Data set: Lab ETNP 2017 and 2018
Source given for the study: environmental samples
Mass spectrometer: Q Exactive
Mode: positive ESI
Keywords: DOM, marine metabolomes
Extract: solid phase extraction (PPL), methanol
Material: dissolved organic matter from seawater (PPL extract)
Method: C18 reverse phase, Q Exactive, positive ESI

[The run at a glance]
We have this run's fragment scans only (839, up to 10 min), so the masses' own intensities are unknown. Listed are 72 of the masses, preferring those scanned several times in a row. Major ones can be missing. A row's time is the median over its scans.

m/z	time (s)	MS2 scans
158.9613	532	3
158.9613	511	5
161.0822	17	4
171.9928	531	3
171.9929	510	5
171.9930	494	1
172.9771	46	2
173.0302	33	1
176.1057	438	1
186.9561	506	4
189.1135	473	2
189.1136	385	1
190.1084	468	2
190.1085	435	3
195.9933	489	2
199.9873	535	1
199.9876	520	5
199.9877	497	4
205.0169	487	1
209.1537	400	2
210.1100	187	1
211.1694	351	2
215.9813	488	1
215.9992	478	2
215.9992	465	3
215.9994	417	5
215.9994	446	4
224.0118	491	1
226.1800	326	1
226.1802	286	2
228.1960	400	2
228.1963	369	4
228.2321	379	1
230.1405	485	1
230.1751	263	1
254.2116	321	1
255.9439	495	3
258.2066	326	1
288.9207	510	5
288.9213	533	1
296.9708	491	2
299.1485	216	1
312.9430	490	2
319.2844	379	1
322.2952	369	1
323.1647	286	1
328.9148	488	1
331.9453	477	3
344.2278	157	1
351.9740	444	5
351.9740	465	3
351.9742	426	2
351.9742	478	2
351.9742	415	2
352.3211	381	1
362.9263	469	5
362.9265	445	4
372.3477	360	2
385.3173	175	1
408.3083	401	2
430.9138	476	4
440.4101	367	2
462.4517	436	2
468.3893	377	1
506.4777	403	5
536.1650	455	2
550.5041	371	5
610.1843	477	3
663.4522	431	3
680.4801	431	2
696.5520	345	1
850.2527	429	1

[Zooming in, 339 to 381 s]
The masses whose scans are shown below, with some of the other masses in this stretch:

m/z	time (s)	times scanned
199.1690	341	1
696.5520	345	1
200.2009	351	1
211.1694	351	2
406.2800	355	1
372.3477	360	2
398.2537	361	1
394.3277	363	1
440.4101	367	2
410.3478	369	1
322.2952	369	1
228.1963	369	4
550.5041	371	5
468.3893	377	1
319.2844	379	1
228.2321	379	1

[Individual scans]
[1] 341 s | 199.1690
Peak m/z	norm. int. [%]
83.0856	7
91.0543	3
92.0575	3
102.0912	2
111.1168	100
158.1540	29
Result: Ion formula C12H23O2+; adduct and structure open. Estimated probability 0.97.
Peak assignments: 111.1168: C8H15+ loss of C4H8O2; 83.0856: C6H11+

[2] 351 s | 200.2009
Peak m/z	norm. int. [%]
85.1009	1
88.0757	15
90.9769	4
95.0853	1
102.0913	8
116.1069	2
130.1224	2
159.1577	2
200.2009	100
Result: Likely formula C12H25NO ([M+H]+, ion C12H26NO+). Estimated probability 0.98.
Candidates for C12H25NO [M+H]+, with the chance of each: Dodecanamide, CCCCCCCCCCCC(N)=O 0.44; N,N-Dimethyldecanamide, CCCCCCCCCC(=O)N(C)C 0.05; something else 0.51
Peak assignments: 200.2009: precursor; 130.1224: C7H16NO+ loss of C5H10; 116.1069: C6H14NO+ loss of C6H12; 102.0913: C5H12NO+ loss of C7H14; 95.0853: C7H11+; 88.0757: C4H10NO+; 85.1009: C6H13+

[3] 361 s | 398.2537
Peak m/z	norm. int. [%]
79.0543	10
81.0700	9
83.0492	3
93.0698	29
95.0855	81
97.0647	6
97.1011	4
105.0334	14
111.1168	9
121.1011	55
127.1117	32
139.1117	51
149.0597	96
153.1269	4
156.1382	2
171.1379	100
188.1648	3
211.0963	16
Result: Likely formula C21H32O6 ([M+NH4]+, ion C21H36NO6+). Estimated probability 0.98. Likely class: Benzene and substituted derivatives.
Peak assignments: 211.0963: C11H15O4+; 171.1379: C10H19O2+; 153.1269: C10H17O+; 149.0597: C9H9O2+; 139.1117: C9H15O+; 127.1117: C8H15O+; 121.1011: C9H13+; 111.1168: C8H15+; 105.0334: C7H5O+; 97.0647: C6H9O+; 95.0855: C7H11+; 93.0698: C7H9+; 81.0700: C6H9+; 79.0543: C6H7+

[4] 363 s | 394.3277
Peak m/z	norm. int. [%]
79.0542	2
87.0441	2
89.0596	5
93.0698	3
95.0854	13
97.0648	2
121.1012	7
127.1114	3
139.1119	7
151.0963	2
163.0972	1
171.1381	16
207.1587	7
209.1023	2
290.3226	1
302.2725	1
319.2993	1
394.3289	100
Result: Ion formula C22H45NNaO3+; adduct and structure open. This ion alone may not settle the call. Estimated probability 0.95.
Peak assignments: 394.3289: precursor; 319.2993: C22H39O+; 171.1381: C10H19O2+; 139.1119: C9H15O+; 127.1114: C8H15O+; 121.1012: C9H13+; 97.0648: C6H9O+; 95.0854: C7H11+; 93.0698: C7H9+; 87.0441: C4H7O2+; 79.0542: C6H7+

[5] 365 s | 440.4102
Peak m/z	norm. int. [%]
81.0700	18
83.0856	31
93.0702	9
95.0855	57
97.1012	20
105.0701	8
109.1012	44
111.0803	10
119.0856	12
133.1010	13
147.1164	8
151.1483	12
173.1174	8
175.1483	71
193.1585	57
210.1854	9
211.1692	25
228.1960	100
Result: Ion C27H54NO3+; neutral C27H53NO3, RDBE 2; structure open.
Peak assignments: 228.1960: C13H26NO2+; 211.1692: C13H23O2+; 210.1854: C13H24NO+; 193.1585: C13H21O+; 175.1483: C13H19+; 173.1174: C9H17O3+; 151.1483: C11H19+; 147.1164: C11H15+; 133.1010: C10H13+; 119.0856: C9H11+; 111.0803: C7H11O+; 109.1012: C8H13+; 105.0701: C8H9+; 97.1012: C7H13+; 95.0855: C7H11+; 93.0702: C7H9+; 83.0856: C6H11+; 81.0700: C6H9+

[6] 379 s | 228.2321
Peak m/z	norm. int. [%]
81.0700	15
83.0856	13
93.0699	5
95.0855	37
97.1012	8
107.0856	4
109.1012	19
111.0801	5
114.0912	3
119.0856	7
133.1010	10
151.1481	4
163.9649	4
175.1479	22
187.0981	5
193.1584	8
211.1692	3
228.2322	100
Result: Ion formula C14H30NO+; adduct and structure open. Estimated probability 0.97.
Peak assignments: 228.2322: precursor; 151.1481: C11H19+; 114.0912: C6H12NO+; 111.0801: C7H11O+; 109.1012: C8H13+; 107.0856: C8H11+; 97.1012: C7H13+; 95.0855: C7H11+; 93.0699: C7H9+; 83.0856: C6H11+; 81.0700: C6H9+

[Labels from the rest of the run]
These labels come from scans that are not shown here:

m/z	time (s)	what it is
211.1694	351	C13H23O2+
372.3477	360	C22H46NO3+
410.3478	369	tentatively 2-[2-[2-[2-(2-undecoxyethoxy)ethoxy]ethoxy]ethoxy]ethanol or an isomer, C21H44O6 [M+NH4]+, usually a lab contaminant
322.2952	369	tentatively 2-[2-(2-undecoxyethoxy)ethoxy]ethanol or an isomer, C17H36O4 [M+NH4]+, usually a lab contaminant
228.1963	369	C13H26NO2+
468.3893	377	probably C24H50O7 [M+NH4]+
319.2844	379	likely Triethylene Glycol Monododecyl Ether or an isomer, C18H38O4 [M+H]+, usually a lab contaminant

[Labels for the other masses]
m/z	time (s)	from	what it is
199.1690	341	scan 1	C12H23O2+
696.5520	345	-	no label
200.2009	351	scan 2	probably C12H25NO [M+H]+
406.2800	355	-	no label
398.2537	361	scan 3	probably C21H32O6 [M+NH4]+
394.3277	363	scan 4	probably C22H45NNaO3+
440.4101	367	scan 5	C27H54NO3+
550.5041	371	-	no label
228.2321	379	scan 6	C14H30NO+